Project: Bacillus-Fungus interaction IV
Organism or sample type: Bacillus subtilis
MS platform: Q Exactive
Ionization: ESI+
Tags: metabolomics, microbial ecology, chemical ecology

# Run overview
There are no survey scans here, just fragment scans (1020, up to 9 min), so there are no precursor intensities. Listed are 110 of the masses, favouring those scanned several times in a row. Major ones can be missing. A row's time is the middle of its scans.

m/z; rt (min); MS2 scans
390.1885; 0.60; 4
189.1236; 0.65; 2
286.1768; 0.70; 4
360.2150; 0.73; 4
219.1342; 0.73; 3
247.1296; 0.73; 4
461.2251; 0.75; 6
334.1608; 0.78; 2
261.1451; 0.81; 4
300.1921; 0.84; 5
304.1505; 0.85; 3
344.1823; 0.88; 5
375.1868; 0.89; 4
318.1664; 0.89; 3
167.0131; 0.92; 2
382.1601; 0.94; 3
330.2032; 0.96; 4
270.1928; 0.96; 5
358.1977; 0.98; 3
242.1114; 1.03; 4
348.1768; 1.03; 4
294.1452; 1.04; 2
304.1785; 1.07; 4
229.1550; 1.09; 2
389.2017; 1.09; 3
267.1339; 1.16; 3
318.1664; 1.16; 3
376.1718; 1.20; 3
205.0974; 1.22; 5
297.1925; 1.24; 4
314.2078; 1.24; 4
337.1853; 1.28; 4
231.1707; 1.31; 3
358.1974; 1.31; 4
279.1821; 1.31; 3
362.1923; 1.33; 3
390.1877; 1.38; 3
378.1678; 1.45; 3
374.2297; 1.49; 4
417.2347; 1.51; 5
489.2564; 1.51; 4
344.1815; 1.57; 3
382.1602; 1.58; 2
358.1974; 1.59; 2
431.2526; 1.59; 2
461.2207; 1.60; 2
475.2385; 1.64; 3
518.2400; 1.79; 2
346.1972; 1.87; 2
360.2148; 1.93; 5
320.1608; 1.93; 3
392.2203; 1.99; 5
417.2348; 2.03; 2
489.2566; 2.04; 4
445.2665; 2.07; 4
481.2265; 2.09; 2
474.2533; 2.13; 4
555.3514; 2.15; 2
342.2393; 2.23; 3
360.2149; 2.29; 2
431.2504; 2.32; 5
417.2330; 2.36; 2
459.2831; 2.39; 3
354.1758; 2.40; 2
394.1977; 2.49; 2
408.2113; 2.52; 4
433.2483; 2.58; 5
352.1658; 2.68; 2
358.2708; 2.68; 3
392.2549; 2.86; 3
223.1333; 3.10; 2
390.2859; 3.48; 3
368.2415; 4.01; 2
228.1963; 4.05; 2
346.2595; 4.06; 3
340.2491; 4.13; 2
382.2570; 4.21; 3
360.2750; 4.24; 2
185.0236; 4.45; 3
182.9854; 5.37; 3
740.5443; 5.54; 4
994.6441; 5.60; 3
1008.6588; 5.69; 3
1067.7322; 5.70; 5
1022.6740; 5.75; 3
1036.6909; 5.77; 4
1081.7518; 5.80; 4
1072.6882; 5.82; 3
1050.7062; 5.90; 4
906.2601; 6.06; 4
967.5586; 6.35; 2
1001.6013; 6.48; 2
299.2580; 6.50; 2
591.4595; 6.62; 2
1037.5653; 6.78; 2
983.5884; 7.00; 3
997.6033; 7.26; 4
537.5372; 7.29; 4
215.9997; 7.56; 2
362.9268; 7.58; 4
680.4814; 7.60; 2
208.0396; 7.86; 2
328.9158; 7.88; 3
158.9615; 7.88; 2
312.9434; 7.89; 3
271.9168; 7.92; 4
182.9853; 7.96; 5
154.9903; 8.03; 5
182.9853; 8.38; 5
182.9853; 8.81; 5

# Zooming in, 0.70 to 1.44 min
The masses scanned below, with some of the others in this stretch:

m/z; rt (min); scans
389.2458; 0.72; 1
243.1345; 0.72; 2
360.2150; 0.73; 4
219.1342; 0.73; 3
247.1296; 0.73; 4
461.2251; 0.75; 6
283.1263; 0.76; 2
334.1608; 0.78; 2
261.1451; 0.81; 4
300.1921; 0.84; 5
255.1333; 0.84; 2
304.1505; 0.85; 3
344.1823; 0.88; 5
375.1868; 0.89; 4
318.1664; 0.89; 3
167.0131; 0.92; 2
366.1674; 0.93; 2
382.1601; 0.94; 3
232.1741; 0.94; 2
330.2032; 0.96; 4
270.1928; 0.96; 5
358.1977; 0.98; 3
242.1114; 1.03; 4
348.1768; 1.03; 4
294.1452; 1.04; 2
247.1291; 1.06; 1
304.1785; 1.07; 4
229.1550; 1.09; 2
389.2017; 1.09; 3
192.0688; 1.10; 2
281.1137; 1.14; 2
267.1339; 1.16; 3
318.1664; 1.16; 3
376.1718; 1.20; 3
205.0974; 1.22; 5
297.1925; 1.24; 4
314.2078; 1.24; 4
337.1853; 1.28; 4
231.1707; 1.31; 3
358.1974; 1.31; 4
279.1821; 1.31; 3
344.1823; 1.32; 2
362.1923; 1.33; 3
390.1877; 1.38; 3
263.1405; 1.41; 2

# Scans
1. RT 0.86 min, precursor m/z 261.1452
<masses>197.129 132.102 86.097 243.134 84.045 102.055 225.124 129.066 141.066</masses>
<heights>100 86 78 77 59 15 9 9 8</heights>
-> Ion C11H21N2O5+, likely [M+H]+ of C11H20N2O5; structure open. (p = 0.98).
Annotated peaks:
- 243.134 C11H19N2O4+
- 225.124 C11H17N2O3+
- 197.129 C10H17N2O2+
- 141.066 C6H9N2O2+
- 132.102 C6H14NO2+
- 129.066 C5H9N2O2+
- 102.055 C4H8NO2+
- 86.097 C5H12N+
- 84.045 C4H6NO+
Structure candidates for C11H20N2O5 [M+H]+, most likely first:
- Glu-Leu, CC(C)CC(NC(=O)C(N)CCC(=O)O)C(=O)O, p=50%
- glutamylisoleucine, CCC(C)C(NC(=O)C(N)CCC(=O)O)C(=O)O, p=4%
- none of these, p=46%

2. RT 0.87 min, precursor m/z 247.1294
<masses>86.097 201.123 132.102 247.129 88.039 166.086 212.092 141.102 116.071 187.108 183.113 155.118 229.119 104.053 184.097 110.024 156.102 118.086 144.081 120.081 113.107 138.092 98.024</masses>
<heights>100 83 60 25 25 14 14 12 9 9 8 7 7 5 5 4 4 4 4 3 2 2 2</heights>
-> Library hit: aspartylleucine; C10H18N2O5; [M+H]+; OC(=O)CC(N)C(=O)NC(CC(C)C)C(=O)O. Isomers are not excluded.
Annotated peaks:
- 247.129 C10H19N2O5+ (precursor)
- 229.119 C10H17N2O4+
- 212.092 C10H14NO4+
- 201.123 C9H17N2O3+
- 187.108 C8H15N2O3+
- 184.097 C9H14NO3+
- 183.113 C9H15N2O2+
- 166.086 C9H12NO2+
- 156.102 C8H14NO2+
- 155.118 C8H15N2O+
- 141.102 C7H13N2O+
- 132.102 C6H14NO2+
- 120.081 C8H10N+
- 116.071 C5H10NO2+
- 113.107 C6H13N2+
- 110.024 C5H4NO2+
- 98.024 C4H4NO2+
- 88.039 C3H6NO2+
- 86.097 C5H12N+

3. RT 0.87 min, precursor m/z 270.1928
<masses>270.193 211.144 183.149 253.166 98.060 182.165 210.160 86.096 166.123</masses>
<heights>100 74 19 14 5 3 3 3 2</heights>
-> Ion C12H24N5O2+, likely [M+H]+ of C12H23N5O2; structure open. (p = 0.97).
Annotated peaks:
- 270.193 C12H24N5O2+ (precursor)
- 253.166 C12H21N4O2+
- 211.144 C11H19N2O2+
- 183.149 C10H19N2O+
- 98.060 C5H8NO+
Structure candidates for C12H23N5O2 [M+H]+, most likely first:
- cyclo(L-Leu-Arg), CC(C)CC1NC(=O)C(CCCNC(=N)N)NC1=O, p=44%
- CCC(C)C1NC(=O)C(CCCNC(=N)N)NC1=O (in silico), p=7%
- none of these, p=49%

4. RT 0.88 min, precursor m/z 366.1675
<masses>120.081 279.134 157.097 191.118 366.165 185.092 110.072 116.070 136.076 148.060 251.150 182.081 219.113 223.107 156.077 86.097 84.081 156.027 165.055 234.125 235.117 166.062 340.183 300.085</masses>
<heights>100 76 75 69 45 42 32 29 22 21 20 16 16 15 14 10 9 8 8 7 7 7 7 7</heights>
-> Ion C17H24N3O6+, likely [M+H]+ of C17H23N3O6; structure open. (p = 0.98).
Annotated peaks:
- 366.165 C17H24N3O6+ (precursor)
- 279.134 C14H19N2O4+
- 223.107 C11H15N2O3+
- 219.113 C12H15N2O2+
- 191.118 C11H15N2O+
- 185.092 C8H13N2O3+
- 182.081 C9H12NO3+
- 166.062 C7H8N3O2+
- 165.055 C9H9O3+
- 157.097 C7H13N2O2+
- 156.077 C6H10N3O2+
- 148.060 C5H10NO4+
- 136.076 C8H10NO+
- 120.081 C8H10N+
- 116.070 C5H10NO2+
- 110.072 C5H8N3+
- 86.097 C5H12N+
- 84.081 C5H10N+

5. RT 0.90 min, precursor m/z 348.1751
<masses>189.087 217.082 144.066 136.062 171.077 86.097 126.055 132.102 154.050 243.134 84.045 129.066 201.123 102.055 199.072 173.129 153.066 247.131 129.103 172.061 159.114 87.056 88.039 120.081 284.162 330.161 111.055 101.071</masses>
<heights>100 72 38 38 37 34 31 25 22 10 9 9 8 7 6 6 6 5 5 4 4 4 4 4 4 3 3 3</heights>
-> Ion C14H26N3O7+, likely [M+H]+ of C14H25N3O7; structure open. (p = 1.00).
Annotated peaks:
- 243.134 C11H19N2O4+
- 217.082 C8H13N2O5+
- 201.123 C9H17N2O3+
- 199.072 C8H11N2O4+
- 189.087 C7H13N2O4+
- 173.129 C8H17N2O2+
- 172.061 C7H10NO4+
- 171.077 C7H11N2O3+
- 159.114 C7H15N2O2+
- 154.050 C7H8NO3+
- 153.066 C7H9N2O2+
- 144.066 C6H10NO3+
- 132.102 C6H14NO2+
- 129.103 C6H13N2O+
- 129.066 C5H9N2O2+
- 126.055 C6H8NO2+
- 120.081 C8H10N+
- 102.055 C4H8NO2+
- 88.039 C3H6NO2+
- 87.056 C3H7N2O+
- 86.097 C5H12N+
- 84.045 C4H6NO+

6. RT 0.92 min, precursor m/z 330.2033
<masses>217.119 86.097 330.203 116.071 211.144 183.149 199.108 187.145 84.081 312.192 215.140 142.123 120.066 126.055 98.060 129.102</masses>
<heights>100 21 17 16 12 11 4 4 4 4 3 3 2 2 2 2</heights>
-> Ion C15H28N3O5+, likely [M+H]+ of C15H27N3O5; structure open. (p = 0.99).
Annotated peaks:
- 330.203 C15H28N3O5+ (precursor)
- 217.119 C9H17N2O4+
- 211.144 C11H19N2O2+
- 199.108 C9H15N2O3+
- 187.145 C9H19N2O2+
- 183.149 C10H19N2O+
- 116.071 C5H10NO2+
- 86.097 C5H12N+

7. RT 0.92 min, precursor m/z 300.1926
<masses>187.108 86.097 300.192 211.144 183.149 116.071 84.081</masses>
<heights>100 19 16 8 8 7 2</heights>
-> Ion C14H26N3O4+, likely [M+H]+ of C14H25N3O4; structure open. (p = 0.98).
Annotated peaks:
- 300.192 C14H26N3O4+ (precursor)
- 211.144 C11H19N2O2+
- 187.108 C8H15N2O3+
- 183.149 C10H19N2O+
- 116.071 C5H10NO2+
- 86.097 C5H12N+

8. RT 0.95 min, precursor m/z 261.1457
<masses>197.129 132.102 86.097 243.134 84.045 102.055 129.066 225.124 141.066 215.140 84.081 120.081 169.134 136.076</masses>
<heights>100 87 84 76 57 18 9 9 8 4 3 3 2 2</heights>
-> Ion C11H21N2O5+, likely [M+H]+ of C11H20N2O5; structure open. (p = 0.97). Class: Carboxylic acids and derivatives.
Annotated peaks:
- 243.134 C11H19N2O4+
- 225.124 C11H17N2O3+
- 215.140 C10H19N2O3+
- 197.129 C10H17N2O2+
- 141.066 C6H9N2O2+
- 132.102 C6H14NO2+
- 129.066 C5H9N2O2+
- 102.055 C4H8NO2+
- 86.097 C5H12N+
- 84.045 C4H6NO+
Structure candidates for C11H20N2O5 [M+H]+, most likely first:
- Glu-Leu, CC(C)CC(NC(=O)C(N)CCC(=O)O)C(=O)O, p=50%
- glutamylisoleucine, CCC(C)C(NC(=O)C(N)CCC(=O)O)C(=O)O, p=4%
- none of these, p=46%

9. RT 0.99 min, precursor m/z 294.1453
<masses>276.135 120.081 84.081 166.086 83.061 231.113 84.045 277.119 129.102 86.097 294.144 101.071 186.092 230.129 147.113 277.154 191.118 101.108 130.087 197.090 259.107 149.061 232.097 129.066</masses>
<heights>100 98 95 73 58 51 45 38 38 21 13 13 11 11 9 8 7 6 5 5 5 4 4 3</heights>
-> Ion formula C14H20N3O4+; adduct and structure open. (p = 1.00).
Annotated peaks:
- 294.144 C14H20N3O4+ (precursor)
- 277.119 C14H17N2O4+
- 276.135 C14H18N3O3+
- 259.107 C14H15N2O3+
- 231.113 C13H15N2O2+
- 230.129 C13H16N3O+
- 191.118 C11H15N2O+
- 186.092 C12H12NO+
- 166.086 C9H12NO2+
- 149.061 C9H9O2+
- 147.113 C6H15N2O2+
- 130.087 C6H12NO2+
- 129.102 C6H13N2O+
- 120.081 C8H10N+
- 101.108 C5H13N2+
- 101.071 C4H9N2O+
- 86.097 C5H12N+
- 84.081 C5H10N+
- 84.045 C4H6NO+
- 83.061 C4H7N2+

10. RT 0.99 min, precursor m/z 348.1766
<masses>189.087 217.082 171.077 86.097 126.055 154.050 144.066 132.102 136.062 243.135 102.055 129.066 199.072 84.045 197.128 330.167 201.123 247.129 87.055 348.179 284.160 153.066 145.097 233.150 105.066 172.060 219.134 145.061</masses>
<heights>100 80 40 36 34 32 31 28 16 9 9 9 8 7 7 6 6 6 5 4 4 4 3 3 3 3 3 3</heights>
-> Ion C14H26N3O7+, likely [M+H]+ of C14H25N3O7; structure open. (p = 1.00).
Annotated peaks:
- 348.179 C14H26N3O7+ (precursor)
- 330.167 C14H24N3O6+
- 247.129 C10H19N2O5+
- 243.135 C11H19N2O4+
- 217.082 C8H13N2O5+
- 201.123 C9H17N2O3+
- 199.072 C8H11N2O4+
- 197.128 C10H17N2O2+
- 189.087 C7H13N2O4+
- 171.077 C7H11N2O3+
- 154.050 C7H8NO3+
- 144.066 C6H10NO3+
- 132.102 C6H14NO2+
- 129.066 C5H9N2O2+
- 126.055 C6H8NO2+
- 102.055 C4H8NO2+
- 87.055 C3H7N2O+
- 86.097 C5H12N+
- 84.045 C4H6NO+

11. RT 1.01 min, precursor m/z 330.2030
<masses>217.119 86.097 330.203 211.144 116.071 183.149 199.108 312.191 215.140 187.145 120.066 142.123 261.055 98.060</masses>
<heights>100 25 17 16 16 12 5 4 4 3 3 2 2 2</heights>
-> Ion C15H28N3O5+, likely [M+H]+ of C15H27N3O5; structure open. (p = 1.00).
Annotated peaks:
- 330.203 C15H28N3O5+ (precursor)
- 217.119 C9H17N2O4+
- 211.144 C11H19N2O2+
- 199.108 C9H15N2O3+
- 183.149 C10H19N2O+
- 116.071 C5H10NO2+
- 86.097 C5H12N+

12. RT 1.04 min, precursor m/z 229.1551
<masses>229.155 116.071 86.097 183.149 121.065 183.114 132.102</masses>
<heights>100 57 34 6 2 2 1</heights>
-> Ion formula C11H21N2O3+; adduct and structure open. Possibly formed in the source. (p = 1.00).
Annotated peaks:
- 229.155 C11H21N2O3+ (precursor)
- 183.149 C10H19N2O+
- 116.071 C5H10NO2+
- 86.097 C5H12N+

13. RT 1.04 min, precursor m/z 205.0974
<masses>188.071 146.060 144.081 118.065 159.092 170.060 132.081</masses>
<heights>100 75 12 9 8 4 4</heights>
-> C11H12N2O2, seen as [M+H]+. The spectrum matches Tryptophan, NC(Cc1c[nH]c2ccccc12)C(=O)O (MSI level 2). Alternative with the same formula: O=C(O)CNCc1c[nH]c2ccccc12.
Annotated peaks:
- 188.071 C11H10NO2+
- 170.060 C11H8NO+
- 159.092 C10H11N2+
- 146.060 C9H8NO+
- 144.081 C10H10N+
- 132.081 C9H10N+
- 118.065 C8H8N+

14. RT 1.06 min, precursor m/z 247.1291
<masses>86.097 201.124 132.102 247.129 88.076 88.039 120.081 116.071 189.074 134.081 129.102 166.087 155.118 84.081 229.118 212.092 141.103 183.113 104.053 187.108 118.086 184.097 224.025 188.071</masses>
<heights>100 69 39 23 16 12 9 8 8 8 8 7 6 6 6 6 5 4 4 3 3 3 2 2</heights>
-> Ion formula C10H19N2O5+; adduct and structure open. Possibly formed in the source. (p = 1.00).
Annotated peaks:
- 247.129 C10H19N2O5+ (precursor)
- 229.118 C10H17N2O4+
- 212.092 C10H14NO4+
- 201.124 C9H17N2O3+
- 183.113 C9H15N2O2+
- 166.087 C9H12NO2+
- 155.118 C8H15N2O+
- 141.103 C7H13N2O+
- 134.081 C5H12NO3+
- 132.102 C6H14NO2+
- 129.102 C6H13N2O+
- 120.081 C8H10N+
- 116.071 C5H10NO2+
- 88.076 C4H10NO+
- 88.039 C3H6NO2+
- 86.097 C5H12N+
- 84.081 C5H10N+

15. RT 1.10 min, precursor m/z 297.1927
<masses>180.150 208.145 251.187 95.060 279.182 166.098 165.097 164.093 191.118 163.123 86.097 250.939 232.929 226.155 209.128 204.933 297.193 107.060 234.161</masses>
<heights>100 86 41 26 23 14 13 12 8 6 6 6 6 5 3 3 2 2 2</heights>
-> Ion C14H25N4O3+, likely [M+H]+ of C14H24N4O3; structure open. (p = 0.86).
Annotated peaks:
- 297.193 C14H25N4O3+ (precursor)
- 279.182 C14H23N4O2+
- 251.187 C13H23N4O+
- 226.155 C11H20N3O2+
- 208.145 C11H18N3O+
- 191.118 C11H15N2O+
- 180.150 C10H18N3+
- 166.098 C8H12N3O+
- 163.123 C10H15N2+
- 95.060 C5H7N2+
- 86.097 C5H12N+

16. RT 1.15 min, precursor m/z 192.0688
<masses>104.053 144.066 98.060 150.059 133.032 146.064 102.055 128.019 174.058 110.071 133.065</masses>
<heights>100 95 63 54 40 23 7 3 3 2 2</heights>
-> [M+H]+, C7H13NO3S, CSCCC(NC(C)=O)C(=O)O, N-acetyl-dl-methionine [level 2] The spectrum does not separate it from CCCC(=O)NC(CS)C(=O)O.
Annotated peaks:
- 174.058 C7H12NO2S+
- 150.059 C5H12NO2S+
- 146.064 C6H12NOS+
- 144.066 C6H10NO3+
- 133.032 C5H9O2S+
- 104.053 C4H10NS+
- 102.055 C4H8NO2+
- 98.060 C5H8NO+

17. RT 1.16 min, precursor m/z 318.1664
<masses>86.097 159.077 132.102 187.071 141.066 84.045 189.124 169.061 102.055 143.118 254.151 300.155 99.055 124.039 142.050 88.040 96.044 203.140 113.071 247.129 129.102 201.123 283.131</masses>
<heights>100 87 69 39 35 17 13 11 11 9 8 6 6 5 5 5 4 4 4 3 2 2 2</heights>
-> Ion C13H24N3O6+, likely [M+H]+ of C13H23N3O6; structure open. (p = 0.99).
Annotated peaks:
- 300.155 C13H22N3O5+
- 254.151 C12H20N3O3+
- 189.124 C8H17N2O3+
- 187.071 C7H11N2O4+
- 169.061 C7H9N2O3+
- 159.077 C6H11N2O3+
- 143.118 C7H15N2O+
- 142.050 C6H8NO3+
- 141.066 C6H9N2O2+
- 132.102 C6H14NO2+
- 124.039 C6H6NO2+
- 102.055 C4H8NO2+
- 99.055 C4H7N2O+
- 96.044 C5H6NO+
- 88.040 C3H6NO2+
- 86.097 C5H12N+
- 84.045 C4H6NO+
Structure candidates for C13H23N3O6 [M+H]+, most likely first:
- Glu-Gly-Leu, CC(C)CC(NC(=O)CNC(=O)C(N)CCC(=O)O)C(=O)O, p=16%
- Glu-Gly-Ile, CCC(C)C(NC(=O)CNC(=O)C(N)CCC(=O)O)C(=O)O, p=8%
- none of these, p=76%

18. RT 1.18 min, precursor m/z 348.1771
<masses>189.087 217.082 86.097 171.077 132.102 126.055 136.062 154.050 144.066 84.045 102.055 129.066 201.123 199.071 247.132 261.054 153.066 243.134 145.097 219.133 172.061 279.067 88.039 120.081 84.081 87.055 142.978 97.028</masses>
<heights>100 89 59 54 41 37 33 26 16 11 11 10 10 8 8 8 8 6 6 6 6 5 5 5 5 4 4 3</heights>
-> Ion C14H26N3O7+, likely [M+H]+ of C14H25N3O7; structure open. (p = 1.00).
Annotated peaks:
- 243.134 C11H19N2O4+
- 217.082 C8H13N2O5+
- 201.123 C9H17N2O3+
- 199.071 C8H11N2O4+
- 189.087 C7H13N2O4+
- 172.061 C7H10NO4+
- 171.077 C7H11N2O3+
- 154.050 C7H8NO3+
- 153.066 C7H9N2O2+
- 145.097 C6H13N2O2+
- 144.066 C6H10NO3+
- 132.102 C6H14NO2+
- 129.066 C5H9N2O2+
- 126.055 C6H8NO2+
- 120.081 C8H10N+
- 102.055 C4H8NO2+
- 88.039 C3H6NO2+
- 87.055 C3H7N2O+
- 86.097 C5H12N+
- 84.081 C5H10N+
- 84.045 C4H6NO+

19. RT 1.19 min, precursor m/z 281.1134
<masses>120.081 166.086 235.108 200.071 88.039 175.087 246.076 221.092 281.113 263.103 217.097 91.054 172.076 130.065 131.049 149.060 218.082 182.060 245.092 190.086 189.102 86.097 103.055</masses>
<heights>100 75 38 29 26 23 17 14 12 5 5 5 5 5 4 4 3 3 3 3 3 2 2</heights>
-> C13H16N2O5, seen as [M+H]+. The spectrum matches Asp-Phe, NC(CC(=O)O)C(=O)NC(Cc1ccccc1)C(=O)O (MSI level 2).
Annotated peaks:
- 281.113 C13H17N2O5+ (precursor)
- 263.103 C13H15N2O4+
- 246.076 C13H12NO4+
- 245.092 C13H13N2O3+
- 235.108 C12H15N2O3+
- 221.092 C11H13N2O3+
- 218.082 C12H12NO3+
- 217.097 C12H13N2O2+
- 200.071 C12H10NO2+
- 190.086 C11H12NO2+
- 189.102 C11H13N2O+
- 182.060 C12H8NO+
- 175.087 C10H11N2O+
- 172.076 C11H10NO+
- 166.086 C9H12NO2+
- 149.060 C9H9O2+
- 131.049 C9H7O+
- 130.065 C9H8N+
- 120.081 C8H10N+ phenylalanine immonium
- 103.055 C8H7+
- 91.054 C7H7+ benzyl/tropylium
- 88.039 C3H6NO2+

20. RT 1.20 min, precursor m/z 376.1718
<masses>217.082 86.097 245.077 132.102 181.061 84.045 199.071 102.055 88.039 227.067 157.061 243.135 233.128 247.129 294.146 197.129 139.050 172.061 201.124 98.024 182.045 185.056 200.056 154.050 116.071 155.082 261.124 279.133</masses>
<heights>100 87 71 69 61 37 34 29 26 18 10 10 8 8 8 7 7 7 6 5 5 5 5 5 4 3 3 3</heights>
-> Ion C15H26N3O8+, likely [M+H]+ of C15H25N3O8; structure open. (p = 1.00).
Annotated peaks:
- 294.146 C14H20N3O4+
- 247.129 C10H19N2O5+
- 245.077 C9H13N2O6+
- 233.128 C13H17N2O2+
- 227.067 C9H11N2O5+
- 217.082 C8H13N2O5+
- 201.124 C9H17N2O3+
- 200.056 C8H10NO5+
- 199.071 C8H11N2O4+
- 197.129 C10H17N2O2+
- 185.056 C7H9N2O4+
- 182.045 C8H8NO4+
- 181.061 C8H9N2O3+
- 172.061 C7H10NO4+
- 157.061 C6H9N2O3+
- 154.050 C7H8NO3+
- 139.050 C6H7N2O2+
- 132.102 C6H14NO2+
- 116.071 C5H10NO2+
- 102.055 C4H8NO2+
- 98.024 C4H4NO2+
- 88.039 C3H6NO2+
- 86.097 C5H12N+
- 84.045 C4H6NO+
Structure candidates for C15H25N3O8 [M+H]+, most likely first:
- Asp-Glu-Leu, CC(C)CC(NC(=O)C(CCC(=O)O)NC(=O)C(N)CC(=O)O)C(=O)O, p=10%
- Asp-Glu-Ile, CCC(C)C(NC(=O)C(CCC(=O)O)NC(=O)C(N)CC(=O)O)C(=O)O, p=7%
- Glu-Asp-Ile, CCC(C)C(NC(=O)C(CC(=O)O)NC(=O)C(N)CCC(=O)O)C(=O)O, p=4%
- none of these, p=79%

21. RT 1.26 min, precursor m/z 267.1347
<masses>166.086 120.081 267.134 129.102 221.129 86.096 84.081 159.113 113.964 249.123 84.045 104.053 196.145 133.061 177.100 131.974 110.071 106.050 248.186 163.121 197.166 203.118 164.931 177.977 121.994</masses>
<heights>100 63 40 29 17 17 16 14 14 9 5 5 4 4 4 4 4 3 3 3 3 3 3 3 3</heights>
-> Ion formula C13H19N2O4+; adduct and structure open. (p = 1.00).
Annotated peaks:
- 267.134 C13H19N2O4+ (precursor)
- 249.123 C13H17N2O3+
- 221.129 C12H17N2O2+
- 166.086 C9H12NO2+
- 159.113 C7H15N2O2+
- 133.061 C4H9N2O3+
- 129.102 C6H13N2O+
- 120.081 C8H10N+
- 86.096 C5H12N+
- 84.081 C5H10N+
- 84.045 C4H6NO+

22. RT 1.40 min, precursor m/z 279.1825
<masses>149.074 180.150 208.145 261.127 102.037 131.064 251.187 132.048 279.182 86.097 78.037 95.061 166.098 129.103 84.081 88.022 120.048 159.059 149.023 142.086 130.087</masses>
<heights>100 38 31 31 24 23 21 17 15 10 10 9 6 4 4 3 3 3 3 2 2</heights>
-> This mass peaks at the same time as that of scan 15, and the two masses fit one molecule, C14H24N4O3, as [M+H]+ there and [M+H-H2O]+ here. That would make the ion C14H23N4O2+.

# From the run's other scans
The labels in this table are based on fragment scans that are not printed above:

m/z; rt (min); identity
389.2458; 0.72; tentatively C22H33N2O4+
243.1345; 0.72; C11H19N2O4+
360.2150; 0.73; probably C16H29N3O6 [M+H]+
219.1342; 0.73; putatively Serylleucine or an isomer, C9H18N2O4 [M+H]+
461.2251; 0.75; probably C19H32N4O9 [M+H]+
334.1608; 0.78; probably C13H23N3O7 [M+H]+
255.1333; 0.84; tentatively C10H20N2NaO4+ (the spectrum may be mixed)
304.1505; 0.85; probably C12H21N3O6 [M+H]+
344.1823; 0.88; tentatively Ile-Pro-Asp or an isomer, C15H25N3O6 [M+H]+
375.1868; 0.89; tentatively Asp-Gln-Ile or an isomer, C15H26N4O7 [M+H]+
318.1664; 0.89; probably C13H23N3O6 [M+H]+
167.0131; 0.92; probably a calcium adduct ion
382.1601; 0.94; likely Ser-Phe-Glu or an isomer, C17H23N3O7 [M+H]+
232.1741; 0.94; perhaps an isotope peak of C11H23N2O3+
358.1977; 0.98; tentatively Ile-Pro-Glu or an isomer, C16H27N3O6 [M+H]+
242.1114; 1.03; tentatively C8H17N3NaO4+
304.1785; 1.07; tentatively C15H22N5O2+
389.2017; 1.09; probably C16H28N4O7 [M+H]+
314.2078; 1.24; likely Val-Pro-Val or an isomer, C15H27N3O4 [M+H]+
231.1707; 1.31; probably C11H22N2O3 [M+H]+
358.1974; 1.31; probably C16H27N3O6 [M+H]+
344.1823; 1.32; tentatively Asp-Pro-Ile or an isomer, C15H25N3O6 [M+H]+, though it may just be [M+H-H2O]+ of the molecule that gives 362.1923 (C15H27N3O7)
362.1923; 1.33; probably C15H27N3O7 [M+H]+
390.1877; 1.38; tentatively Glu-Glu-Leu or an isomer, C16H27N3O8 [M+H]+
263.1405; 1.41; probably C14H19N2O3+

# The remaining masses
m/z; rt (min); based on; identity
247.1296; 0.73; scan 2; putatively aspartylleucine or an isomer, C10H18N2O5 [M+H]+
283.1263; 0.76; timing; probably [M+Na]+ of the molecule that gives 261.1451 (C11H20N2O5)
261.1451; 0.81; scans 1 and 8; probably C11H20N2O5 [M+H]+
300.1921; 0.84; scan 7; probably C14H25N3O4 [M+H]+
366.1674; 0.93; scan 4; probably C17H23N3O6 [M+H]+
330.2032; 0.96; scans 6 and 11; probably C15H27N3O5 [M+H]+
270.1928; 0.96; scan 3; probably C12H23N5O2 [M+H]+
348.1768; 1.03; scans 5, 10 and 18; probably C14H25N3O7 [M+H]+
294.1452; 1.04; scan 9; C14H20N3O4+
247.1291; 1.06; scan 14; C10H19N2O5+
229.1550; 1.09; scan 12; C11H21N2O3+
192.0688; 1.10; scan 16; putatively N-acetyl-dl-methionine or an isomer, C7H13NO3S [M+H]+
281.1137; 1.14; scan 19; putatively Asp-Phe, C13H16N2O5 [M+H]+
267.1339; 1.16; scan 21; C13H19N2O4+
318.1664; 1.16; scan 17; probably C13H23N3O6 [M+H]+
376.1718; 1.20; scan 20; probably C15H25N3O8 [M+H]+
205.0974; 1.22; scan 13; putatively Tryptophan or an isomer, C11H12N2O2 [M+H]+
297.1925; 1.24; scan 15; probably C14H24N4O3 [M+H]+
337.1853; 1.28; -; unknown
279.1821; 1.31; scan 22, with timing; probably [M+H-H2O]+ of the molecule that gives 297.1925 (C14H24N4O3)

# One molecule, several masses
- At 0.81 min, 2 masses probably come from one molecule, C11H20N2O5: 261.1451 [M+H]+ and 283.1263 [M+Na]+.
- At 1.24 min, 2 masses probably come from one molecule, C14H24N4O3: 297.1925 [M+H]+ and 279.1821 [M+H-H2O]+.